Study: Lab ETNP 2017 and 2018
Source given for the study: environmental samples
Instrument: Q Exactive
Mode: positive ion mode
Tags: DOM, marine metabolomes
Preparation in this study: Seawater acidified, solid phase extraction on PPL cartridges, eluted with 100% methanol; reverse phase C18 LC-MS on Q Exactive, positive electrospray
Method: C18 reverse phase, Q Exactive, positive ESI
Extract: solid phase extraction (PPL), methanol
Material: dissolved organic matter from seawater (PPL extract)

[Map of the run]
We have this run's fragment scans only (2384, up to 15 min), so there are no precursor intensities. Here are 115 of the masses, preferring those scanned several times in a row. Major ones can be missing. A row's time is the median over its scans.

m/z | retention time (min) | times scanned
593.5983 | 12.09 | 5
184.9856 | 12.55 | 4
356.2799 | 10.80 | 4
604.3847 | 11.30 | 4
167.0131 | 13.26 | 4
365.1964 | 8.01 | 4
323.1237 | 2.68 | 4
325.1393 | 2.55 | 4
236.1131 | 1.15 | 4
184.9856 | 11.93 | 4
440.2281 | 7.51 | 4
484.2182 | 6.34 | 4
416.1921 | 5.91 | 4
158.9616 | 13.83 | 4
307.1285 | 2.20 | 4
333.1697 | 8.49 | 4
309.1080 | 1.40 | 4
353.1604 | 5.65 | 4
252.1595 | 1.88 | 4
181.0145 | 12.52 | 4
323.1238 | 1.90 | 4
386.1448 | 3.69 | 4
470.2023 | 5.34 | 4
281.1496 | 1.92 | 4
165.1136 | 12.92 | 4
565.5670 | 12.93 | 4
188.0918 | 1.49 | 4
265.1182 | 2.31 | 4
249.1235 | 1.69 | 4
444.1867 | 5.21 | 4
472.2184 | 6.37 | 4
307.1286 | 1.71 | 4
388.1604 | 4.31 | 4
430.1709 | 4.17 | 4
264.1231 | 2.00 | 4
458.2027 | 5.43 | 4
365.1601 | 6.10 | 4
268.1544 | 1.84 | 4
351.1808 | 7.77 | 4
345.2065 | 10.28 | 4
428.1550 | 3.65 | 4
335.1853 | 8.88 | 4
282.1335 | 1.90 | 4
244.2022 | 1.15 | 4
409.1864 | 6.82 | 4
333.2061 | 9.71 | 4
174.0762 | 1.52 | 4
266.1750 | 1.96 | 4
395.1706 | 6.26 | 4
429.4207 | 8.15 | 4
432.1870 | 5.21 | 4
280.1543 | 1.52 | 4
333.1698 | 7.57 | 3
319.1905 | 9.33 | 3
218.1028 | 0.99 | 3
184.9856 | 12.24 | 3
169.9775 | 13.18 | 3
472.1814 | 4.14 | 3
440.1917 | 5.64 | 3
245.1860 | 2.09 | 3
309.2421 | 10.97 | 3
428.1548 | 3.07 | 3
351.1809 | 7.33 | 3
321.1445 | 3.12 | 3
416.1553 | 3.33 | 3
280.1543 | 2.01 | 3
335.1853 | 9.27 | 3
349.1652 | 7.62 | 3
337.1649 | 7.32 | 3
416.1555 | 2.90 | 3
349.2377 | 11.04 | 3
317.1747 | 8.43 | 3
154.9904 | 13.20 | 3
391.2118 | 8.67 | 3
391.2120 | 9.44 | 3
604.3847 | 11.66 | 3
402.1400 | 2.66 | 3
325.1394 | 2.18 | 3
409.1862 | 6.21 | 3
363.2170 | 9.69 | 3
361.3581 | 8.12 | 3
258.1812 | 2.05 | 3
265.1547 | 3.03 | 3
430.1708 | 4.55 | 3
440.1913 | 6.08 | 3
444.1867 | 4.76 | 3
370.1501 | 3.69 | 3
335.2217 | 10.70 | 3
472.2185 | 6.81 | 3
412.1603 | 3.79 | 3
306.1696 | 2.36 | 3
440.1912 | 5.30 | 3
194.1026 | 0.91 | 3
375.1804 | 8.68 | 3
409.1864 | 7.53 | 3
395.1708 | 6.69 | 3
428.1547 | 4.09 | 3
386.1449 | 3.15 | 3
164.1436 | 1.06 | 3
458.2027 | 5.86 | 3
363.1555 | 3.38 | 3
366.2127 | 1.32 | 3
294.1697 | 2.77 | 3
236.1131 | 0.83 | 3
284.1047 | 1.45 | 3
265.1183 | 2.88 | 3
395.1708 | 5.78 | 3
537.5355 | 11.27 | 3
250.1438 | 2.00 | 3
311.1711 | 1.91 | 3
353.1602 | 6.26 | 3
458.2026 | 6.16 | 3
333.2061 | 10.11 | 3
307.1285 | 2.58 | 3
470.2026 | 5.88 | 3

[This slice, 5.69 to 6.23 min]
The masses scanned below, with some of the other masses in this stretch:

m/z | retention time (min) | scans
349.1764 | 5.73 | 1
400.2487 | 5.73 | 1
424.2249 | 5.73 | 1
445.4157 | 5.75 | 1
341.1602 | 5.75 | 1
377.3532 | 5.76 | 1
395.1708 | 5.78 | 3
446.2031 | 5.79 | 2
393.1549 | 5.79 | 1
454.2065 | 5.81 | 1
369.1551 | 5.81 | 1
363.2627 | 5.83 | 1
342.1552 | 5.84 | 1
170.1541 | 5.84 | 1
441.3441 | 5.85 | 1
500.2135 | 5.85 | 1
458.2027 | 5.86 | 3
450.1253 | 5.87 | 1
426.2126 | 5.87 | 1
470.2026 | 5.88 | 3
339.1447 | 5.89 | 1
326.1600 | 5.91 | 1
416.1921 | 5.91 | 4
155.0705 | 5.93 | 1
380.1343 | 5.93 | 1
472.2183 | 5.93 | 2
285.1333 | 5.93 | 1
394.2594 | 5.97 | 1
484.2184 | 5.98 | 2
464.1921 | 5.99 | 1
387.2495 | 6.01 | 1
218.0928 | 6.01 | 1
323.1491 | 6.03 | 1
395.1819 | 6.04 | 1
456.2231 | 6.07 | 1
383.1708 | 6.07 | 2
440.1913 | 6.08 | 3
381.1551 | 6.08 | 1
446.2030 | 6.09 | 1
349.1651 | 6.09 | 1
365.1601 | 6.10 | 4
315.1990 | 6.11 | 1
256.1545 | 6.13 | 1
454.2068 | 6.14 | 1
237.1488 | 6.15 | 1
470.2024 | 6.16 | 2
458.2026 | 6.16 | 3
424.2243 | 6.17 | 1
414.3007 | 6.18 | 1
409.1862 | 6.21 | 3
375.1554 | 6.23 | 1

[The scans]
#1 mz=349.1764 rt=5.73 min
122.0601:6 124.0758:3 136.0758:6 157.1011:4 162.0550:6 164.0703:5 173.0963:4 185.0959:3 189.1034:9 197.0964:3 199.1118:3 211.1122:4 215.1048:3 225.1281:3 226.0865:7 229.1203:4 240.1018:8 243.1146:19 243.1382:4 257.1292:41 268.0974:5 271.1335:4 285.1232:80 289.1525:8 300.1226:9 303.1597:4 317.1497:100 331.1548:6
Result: C18H25N2O5+; most likely C18H24N2O5 as [M+H]+. No structure assigned.
Fragment ions:
  122.0601: C7H8NO+
  136.0758: C8H10NO+
  162.0550: C9H8NO2+ (loss of C9H17NO3)
  164.0703: C9H10NO2+ (loss of C9H15NO3)
  240.1018: C15H14NO2+
  257.1292: C15H17N2O2+ (loss of C3H8O3)
  268.0974: C16H14NO3+
  285.1232: C16H17N2O3+
  300.1226: C17H18NO4+
  317.1497: C17H21N2O4+ (loss of CH4O)

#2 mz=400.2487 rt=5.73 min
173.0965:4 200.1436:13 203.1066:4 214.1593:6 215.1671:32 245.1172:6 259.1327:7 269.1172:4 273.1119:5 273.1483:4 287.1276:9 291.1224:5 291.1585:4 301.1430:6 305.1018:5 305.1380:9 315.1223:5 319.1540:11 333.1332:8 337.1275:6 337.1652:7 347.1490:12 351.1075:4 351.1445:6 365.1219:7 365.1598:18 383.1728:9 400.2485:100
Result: Ion formula probably C24H34NO4+.
Fragment ions:
  173.0965: C12H13O+
  200.1436: C14H18N+
  203.1066: C13H15O2+ (loss of C11H19NO2)
  214.1593: C15H20N+ (loss of C9H14O4)
  215.1671: C15H21N+•
  245.1172: C15H17O3+ (loss of C9H17NO)
  259.1327: C16H19O3+ (loss of C8H15NO)
  269.1172: C17H17O3+ (loss of C7H17NO)
  273.1119: C16H17O4+ (loss of C8H17N)
  273.1483: C17H21O3+ (loss of C7H13NO)
  287.1276: C17H19O4+ (loss of C7H15N)
  291.1585: C17H23O4+ (loss of C7H11N)
  301.1430: C18H21O4+ (loss of C6H13N)
  400.2485: precursor

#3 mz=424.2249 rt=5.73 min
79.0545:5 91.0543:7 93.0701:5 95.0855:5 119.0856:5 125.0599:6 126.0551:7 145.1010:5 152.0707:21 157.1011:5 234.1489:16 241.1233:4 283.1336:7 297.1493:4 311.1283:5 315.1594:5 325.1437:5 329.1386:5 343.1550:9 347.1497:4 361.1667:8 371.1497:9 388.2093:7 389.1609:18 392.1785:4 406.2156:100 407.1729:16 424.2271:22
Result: C23H35ClNO4+; most likely C23H34ClNO4 as [M+H]+. No structure assigned. This scan alone may not settle the call.
Fragment ions:
  79.0545: C6H7+
  91.0543: C7H7+
  93.0701: C7H9+
  95.0855: C7H11+
  119.0856: C9H11+
  125.0599: C7H9O2+
  126.0551: C6H8NO2+
  145.1010: C11H13+
  152.0707: C8H10NO2+
  157.1011: C12H13+
  234.1489: C14H20NO2+ (loss of C9H15ClO2)
  406.2156: C23H33ClNO3+ (loss of H2O)
  424.2271: precursor

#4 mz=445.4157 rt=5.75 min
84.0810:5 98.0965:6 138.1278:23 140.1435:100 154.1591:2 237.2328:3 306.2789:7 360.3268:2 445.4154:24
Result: C29H53N2O+; most likely C29H52N2O as [M+H]+. No structure assigned.
Fragment ions:
  84.0810: C5H10N+
  98.0965: C6H12N+
  138.1278: C9H16N+
  140.1435: C9H18N+
  306.2789: C20H36NO+ (loss of C9H17N)
  445.4154: precursor
Chance of each structure for C29H52N2O [M+H]+:
  CC(C)=CCNCCCCN(CC=C(C)C)CC1C(C)=CCC2C(C)(C)C(O)CCC12C (0.36)
  something else (0.64)

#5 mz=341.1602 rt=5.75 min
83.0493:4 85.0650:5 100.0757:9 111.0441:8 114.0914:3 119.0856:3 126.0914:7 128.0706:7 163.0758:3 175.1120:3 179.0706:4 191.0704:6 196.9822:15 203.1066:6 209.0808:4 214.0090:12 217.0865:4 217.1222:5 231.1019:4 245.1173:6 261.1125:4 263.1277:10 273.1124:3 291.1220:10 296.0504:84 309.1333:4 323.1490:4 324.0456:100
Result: Ion formula probably C17H25O7+. Much of the strong signal is not assigned to this ion.

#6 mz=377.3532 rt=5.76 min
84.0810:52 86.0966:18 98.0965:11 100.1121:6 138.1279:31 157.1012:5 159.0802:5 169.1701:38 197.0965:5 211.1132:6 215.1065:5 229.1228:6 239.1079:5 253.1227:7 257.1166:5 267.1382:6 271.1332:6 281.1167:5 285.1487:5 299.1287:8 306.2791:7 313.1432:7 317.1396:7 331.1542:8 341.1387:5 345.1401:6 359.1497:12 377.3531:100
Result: Small ions: 169.1701 C10H21N2+, 157.1012 C12H13+, 138.1279 C9H16N+, 100.1121 C6H14N+, 98.0965 C6H12N+, 86.0966 C5H12N+, 84.0810 C5H10N+. Often a marker: 86.0966 (leucine or isoleucine immonium), 84.0810 (lysine or pipecolate immonium); isomers are possible. Candidate ion formulas, none certain: C24H45N2O+, score 0.38. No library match.

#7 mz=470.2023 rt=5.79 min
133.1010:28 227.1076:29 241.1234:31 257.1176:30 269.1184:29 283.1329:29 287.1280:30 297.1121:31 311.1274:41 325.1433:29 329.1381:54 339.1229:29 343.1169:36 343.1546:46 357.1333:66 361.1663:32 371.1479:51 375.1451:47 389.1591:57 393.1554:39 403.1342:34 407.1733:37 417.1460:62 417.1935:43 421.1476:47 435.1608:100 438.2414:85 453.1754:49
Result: C22H32NO10+; most likely C22H28O10 as [M+NH4]+. No structure assigned.
Fragment ions:
  133.1010: C10H13+
  227.1076: C15H15O2+
  257.1176: C16H17O3+
  287.1280: C17H19O4+ (loss of C5H13NO6)
  311.1274: C19H19O4+
  325.1433: C20H21O4+
  329.1381: C19H21O5+
  339.1229: C20H19O5+
  343.1169: C19H19O6+
  343.1546: C20H23O5+
  357.1333: C20H21O6+
  371.1479: C21H23O6+
  375.1451: C20H23O7+
  389.1591: C21H25O7+
  393.1554: C20H25O8+ (loss of C2H7NO2)
  453.1754: C22H29O10+ (loss of NH3)

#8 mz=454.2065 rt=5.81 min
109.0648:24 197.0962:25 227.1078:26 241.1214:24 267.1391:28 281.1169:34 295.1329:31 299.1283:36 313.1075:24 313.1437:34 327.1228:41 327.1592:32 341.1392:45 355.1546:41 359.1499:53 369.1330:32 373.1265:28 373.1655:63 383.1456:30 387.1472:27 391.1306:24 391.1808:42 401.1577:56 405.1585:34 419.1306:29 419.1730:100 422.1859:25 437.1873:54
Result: C22H32NO9+; most likely C22H28O9 as [M+NH4]+. No structure assigned.

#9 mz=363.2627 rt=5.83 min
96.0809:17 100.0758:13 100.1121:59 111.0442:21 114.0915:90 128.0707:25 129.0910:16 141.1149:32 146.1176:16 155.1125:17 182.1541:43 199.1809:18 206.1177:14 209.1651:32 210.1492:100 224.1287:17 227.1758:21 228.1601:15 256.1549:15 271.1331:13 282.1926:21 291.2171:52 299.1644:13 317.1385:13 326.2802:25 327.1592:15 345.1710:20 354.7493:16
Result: Small ions: 146.1176 C7H16NO2+, 129.0910 C7H13O2+, 128.0707 C6H10NO2+, 114.0915 C6H12NO+, 111.0442 C6H7O2+, 100.1121 C6H14N+, 100.0758 C5H10NO+, 96.0809 C6H10N+. No confident formula. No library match.

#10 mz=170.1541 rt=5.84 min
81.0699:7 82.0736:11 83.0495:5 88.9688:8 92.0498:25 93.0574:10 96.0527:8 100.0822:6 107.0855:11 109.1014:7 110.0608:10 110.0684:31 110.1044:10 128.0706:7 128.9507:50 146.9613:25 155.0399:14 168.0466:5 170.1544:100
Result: Ion formula probably C10H20NO+.

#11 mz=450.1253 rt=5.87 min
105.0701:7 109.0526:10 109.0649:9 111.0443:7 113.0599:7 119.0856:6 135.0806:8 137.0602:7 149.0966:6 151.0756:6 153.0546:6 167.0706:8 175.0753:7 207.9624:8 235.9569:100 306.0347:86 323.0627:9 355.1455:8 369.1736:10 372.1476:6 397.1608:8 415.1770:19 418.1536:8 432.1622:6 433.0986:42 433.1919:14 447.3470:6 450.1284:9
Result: Precursor loses NH3 to 433.0986. Small ions: 167.0706 C9H11O3+, 153.0546 C8H9O3+, 151.0756 C9H11O2+, 149.0966 C10H13O+, 137.0602 C8H9O2+, 135.0806 C9H11O+, 119.0856 C9H11+, 113.0599 C6H9O2+, 111.0443 C6H7O2+, 109.0649 C7H9O+, 105.0701 C8H9+. Candidate ion formulas, none certain: C21H25ClN3O4S+, score 0.41. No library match.

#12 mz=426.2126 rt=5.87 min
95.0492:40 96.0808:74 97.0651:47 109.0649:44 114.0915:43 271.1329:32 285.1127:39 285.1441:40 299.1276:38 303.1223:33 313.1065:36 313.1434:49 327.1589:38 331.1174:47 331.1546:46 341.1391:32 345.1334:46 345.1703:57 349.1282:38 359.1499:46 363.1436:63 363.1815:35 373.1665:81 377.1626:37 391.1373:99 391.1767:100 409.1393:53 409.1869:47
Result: Ion formula probably C21H32NO8+.
Fragment ions:
  95.0492: C6H7O+
  97.0651: C6H9O+
  109.0649: C7H9O+
  299.1276: C18H19O4+
  313.1065: C18H17O5+
  313.1434: C19H21O4+
  327.1589: C20H23O4+
  331.1174: C18H19O6+
  331.1546: C19H23O5+
  341.1391: C20H21O5+
  345.1334: C19H21O6+
  345.1703: C20H25O5+
  349.1282: C18H21O7+
  359.1499: C20H23O6+
  363.1436: C19H23O7+
  363.1815: C20H27O6+ (loss of CH5NO2)
  391.1767: C21H27O7+ (loss of H2O + NH3)
  409.1869: C21H29O8+ (loss of NH3)

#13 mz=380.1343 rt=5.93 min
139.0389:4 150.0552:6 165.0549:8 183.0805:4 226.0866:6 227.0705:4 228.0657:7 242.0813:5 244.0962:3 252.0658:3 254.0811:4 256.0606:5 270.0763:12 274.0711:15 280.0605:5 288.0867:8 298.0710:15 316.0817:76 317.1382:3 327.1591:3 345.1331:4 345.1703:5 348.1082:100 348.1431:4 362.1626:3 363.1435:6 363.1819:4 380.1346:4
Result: C18H22NO8+; most likely C18H21NO8 as [M+H]+. No structure assigned.
Fragment ions:
  139.0389: C7H7O3+
  150.0552: C8H8NO2+
  165.0549: C9H9O3+
  226.0866: C14H12NO2+ (loss of C4H10O6)
  228.0657: C13H10NO3+ (loss of C5H12O5)
  242.0813: C14H12NO3+ (loss of C4H10O5)
  254.0811: C15H12NO3+
  270.0763: C15H12NO4+
  274.0711: C14H12NO5+ (loss of C4H10O3)
  280.0605: C16H10NO4+
  288.0867: C15H14NO5+ (loss of C3H8O3)
  298.0710: C16H12NO5+
  316.0817: C16H14NO6+
  348.1082: C17H18NO7+ (loss of CH4O)
  380.1346: precursor

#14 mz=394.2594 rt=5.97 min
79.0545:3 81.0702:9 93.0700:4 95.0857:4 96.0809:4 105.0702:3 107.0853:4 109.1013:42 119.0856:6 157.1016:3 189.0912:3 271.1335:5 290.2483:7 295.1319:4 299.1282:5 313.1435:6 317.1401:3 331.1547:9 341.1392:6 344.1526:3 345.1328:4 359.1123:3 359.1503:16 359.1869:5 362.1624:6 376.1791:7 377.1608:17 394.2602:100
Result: Ion formula probably C22H36NO5+.

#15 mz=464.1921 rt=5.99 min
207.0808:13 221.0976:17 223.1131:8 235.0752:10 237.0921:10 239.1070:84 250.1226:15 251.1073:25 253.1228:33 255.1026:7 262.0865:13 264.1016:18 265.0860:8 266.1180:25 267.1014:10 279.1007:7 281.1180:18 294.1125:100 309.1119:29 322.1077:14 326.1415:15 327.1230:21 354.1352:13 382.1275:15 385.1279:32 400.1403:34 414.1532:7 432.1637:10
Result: No confident formula. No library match.

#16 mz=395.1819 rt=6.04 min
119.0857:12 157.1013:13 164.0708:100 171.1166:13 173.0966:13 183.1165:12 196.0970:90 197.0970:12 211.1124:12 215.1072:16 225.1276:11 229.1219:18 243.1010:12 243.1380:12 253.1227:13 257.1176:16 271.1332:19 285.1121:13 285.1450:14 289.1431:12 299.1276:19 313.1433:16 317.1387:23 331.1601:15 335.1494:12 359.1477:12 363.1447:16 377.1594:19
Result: Small ions: 171.1166 C13H15+, 157.1013 C12H13+, 119.0857 C9H11+. Candidate ion formulas, none certain: C19H27N2O7+, score 0.29. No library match.

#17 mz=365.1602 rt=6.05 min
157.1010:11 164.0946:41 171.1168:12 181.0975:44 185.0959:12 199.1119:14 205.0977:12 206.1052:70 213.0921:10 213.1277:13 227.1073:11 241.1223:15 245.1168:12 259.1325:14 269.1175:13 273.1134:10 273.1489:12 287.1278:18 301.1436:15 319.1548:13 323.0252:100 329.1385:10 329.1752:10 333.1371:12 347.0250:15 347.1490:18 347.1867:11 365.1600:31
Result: C19H25O7+; most likely C19H24O7 as [M+H]+. No structure assigned. Much of the strong signal is not assigned to this ion.

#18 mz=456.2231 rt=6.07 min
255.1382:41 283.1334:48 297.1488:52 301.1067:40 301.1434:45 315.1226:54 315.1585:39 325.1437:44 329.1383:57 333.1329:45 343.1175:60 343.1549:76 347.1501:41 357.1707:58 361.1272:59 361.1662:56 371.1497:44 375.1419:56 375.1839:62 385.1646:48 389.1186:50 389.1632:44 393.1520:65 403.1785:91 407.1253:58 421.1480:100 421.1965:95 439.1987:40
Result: The ion is C22H34NO9+. This scan alone may not settle the call.

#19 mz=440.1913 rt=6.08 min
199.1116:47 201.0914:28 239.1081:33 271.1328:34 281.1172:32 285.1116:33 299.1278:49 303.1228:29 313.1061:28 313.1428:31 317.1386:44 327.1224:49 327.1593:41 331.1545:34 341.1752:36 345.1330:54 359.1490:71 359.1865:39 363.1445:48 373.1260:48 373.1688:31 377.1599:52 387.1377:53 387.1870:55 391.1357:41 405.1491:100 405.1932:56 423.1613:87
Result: C21H30NO9+; most likely C21H26O9 as [M+NH4]+. No structure assigned.
Fragment ions:
  199.1116: C14H15O+
  201.0914: C13H13O2+
  271.1328: C17H19O3+ (loss of C4H11NO6)
  281.1172: C18H17O3+
  299.1278: C18H19O4+
  303.1228: C17H19O5+ (loss of C4H11NO4)
  313.1061: C18H17O5+
  313.1428: C19H21O4+
  317.1386: C18H21O5+ (loss of C3H9NO4)
  327.1224: C19H19O5+
  327.1593: C20H23O4+
  331.1545: C19H23O5+ (loss of C2H7NO4)
  345.1330: C19H21O6+
  359.1490: C20H23O6+
  363.1445: C19H23O7+ (loss of C2H7NO2)
  377.1599: C20H25O7+ (loss of CH5NO2)

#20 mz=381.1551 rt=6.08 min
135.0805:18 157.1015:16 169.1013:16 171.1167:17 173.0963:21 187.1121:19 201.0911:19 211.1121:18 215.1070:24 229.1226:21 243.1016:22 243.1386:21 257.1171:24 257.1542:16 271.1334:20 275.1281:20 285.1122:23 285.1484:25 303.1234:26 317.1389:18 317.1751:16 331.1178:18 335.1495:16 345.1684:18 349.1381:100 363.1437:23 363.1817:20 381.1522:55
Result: Precursor loses H2O to 363.1437, CH2O2 to 335.1495, CH2O2 + H2O to 317.1389, C6H12O6 to 201.0911. Small ions: 171.1167 C13H15+, 169.1013 C13H13+, 157.1015 C12H13+, 135.0805 C9H11O+. No confident formula. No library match.

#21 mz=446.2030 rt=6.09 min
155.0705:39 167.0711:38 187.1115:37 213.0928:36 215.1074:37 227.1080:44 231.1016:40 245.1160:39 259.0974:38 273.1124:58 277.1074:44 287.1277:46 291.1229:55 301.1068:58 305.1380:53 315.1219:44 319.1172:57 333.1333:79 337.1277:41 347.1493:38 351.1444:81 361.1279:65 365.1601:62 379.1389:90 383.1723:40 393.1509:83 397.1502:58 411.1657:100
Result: C20H32NO10+; most likely C20H28O10 as [M+NH4]+. No structure assigned.
Fragment ions:
  155.0705: C8H11O3+
  167.0711: C9H11O3+
  187.1115: C13H15O+
  215.1074: C14H15O2+
  231.1016: C14H15O3+
  287.1277: C17H19O4+
  301.1068: C17H17O5+
  305.1380: C17H21O5+
  315.1219: C18H19O5+
  319.1172: C17H19O6+
  333.1333: C18H21O6+
  337.1277: C17H21O7+
  347.1493: C19H23O6+
  351.1444: C18H23O7+
  361.1279: C19H21O7+
  365.1601: C19H25O7+
  379.1389: C19H23O8+
  397.1502: C19H25O9+
  411.1657: C20H27O9+ (loss of H2O + NH3)

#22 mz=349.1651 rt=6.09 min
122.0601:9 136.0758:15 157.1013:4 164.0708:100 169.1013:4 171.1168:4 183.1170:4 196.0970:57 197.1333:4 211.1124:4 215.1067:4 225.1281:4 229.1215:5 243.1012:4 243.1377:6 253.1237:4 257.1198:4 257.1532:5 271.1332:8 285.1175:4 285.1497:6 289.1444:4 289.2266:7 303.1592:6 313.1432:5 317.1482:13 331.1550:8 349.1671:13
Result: The ion is C19H25O6+. This scan alone may not settle the call. Much of the strong signal is not assigned to this ion.

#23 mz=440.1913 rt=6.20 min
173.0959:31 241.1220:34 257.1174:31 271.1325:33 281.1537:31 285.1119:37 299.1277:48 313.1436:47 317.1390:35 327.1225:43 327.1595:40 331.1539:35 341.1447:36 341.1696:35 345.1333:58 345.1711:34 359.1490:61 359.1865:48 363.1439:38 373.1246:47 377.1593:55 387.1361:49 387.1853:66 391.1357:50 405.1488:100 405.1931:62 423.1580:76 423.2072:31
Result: The ion is C21H30NO9+.
Fragment ions:
  173.0959: C12H13O+
  241.1220: C16H17O2+ (loss of C5H13NO7)
  257.1174: C16H17O3+ (loss of C5H13NO6)
  271.1325: C17H19O3+ (loss of C4H11NO6)
  281.1537: C19H21O2+
  299.1277: C18H19O4+
  313.1436: C19H21O4+
  317.1390: C18H21O5+ (loss of C3H9NO4)
  327.1225: C19H19O5+
  327.1595: C20H23O4+
  331.1539: C19H23O5+ (loss of C2H7NO4)
  345.1333: C19H21O6+
  345.1711: C20H25O5+ (loss of CH5NO4)
  359.1490: C20H23O6+
  363.1439: C19H23O7+ (loss of C2H7NO2)
  377.1593: C20H25O7+ (loss of CH5NO2)

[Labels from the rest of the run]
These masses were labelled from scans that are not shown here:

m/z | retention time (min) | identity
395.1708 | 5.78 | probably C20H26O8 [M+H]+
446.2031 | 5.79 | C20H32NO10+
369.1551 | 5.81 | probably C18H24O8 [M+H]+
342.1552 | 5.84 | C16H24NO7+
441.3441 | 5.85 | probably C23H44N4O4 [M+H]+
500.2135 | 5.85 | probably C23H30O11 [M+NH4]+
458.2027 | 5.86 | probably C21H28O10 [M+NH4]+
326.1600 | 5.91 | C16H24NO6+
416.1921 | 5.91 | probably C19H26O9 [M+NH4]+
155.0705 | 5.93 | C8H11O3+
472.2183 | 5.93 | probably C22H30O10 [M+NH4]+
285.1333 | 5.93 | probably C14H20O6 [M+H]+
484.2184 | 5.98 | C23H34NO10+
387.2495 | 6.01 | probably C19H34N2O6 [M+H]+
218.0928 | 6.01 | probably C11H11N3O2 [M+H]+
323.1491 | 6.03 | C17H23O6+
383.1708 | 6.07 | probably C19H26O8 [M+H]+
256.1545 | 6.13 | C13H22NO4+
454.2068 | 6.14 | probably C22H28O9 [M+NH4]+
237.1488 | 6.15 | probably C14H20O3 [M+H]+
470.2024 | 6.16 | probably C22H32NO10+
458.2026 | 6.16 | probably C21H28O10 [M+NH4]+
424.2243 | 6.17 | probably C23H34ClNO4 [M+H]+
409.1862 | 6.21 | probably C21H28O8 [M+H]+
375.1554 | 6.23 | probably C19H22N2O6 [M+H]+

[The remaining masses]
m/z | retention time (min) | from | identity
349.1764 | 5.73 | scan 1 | probably C18H24N2O5 [M+H]+
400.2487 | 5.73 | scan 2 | tentatively C24H34NO4+
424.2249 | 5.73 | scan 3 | probably C23H34ClNO4 [M+H]+
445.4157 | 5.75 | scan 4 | probably C29H52N2O [M+H]+
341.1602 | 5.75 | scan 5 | tentatively C17H25O7+ (the spectrum may be mixed)
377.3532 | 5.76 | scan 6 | unknown
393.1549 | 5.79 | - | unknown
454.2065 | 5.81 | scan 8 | probably C22H28O9 [M+NH4]+
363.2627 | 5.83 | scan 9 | unknown
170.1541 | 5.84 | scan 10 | tentatively C10H20NO+
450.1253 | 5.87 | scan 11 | unknown
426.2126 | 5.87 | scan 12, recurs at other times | tentatively C21H32NO8+ (perhaps background, or a peak's tail)
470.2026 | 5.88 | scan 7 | probably C22H28O10 [M+NH4]+
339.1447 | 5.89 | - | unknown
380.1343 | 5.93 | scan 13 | probably C18H21NO8 [M+H]+
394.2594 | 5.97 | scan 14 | tentatively C22H36NO5+
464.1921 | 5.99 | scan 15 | unknown
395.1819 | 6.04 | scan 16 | unknown
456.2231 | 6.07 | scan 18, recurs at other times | probably C22H34NO9+ (perhaps background, or a peak's tail)
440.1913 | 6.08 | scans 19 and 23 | probably C21H26O9 [M+NH4]+
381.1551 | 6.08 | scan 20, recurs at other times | unknown (perhaps background, or a peak's tail)
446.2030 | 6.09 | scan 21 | probably C20H28O10 [M+NH4]+
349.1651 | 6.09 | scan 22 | probably C19H25O6+ (the spectrum may be mixed)
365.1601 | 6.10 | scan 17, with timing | probably [M+H-H2O]+ of the molecule that gives 383.1708 (C19H26O8)
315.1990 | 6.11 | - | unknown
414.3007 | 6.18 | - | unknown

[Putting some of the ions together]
- At 6.07 min, 2 masses probably come from one molecule, C19H26O8: 383.1708 [M+H]+ and 365.1601 [M+H-H2O]+.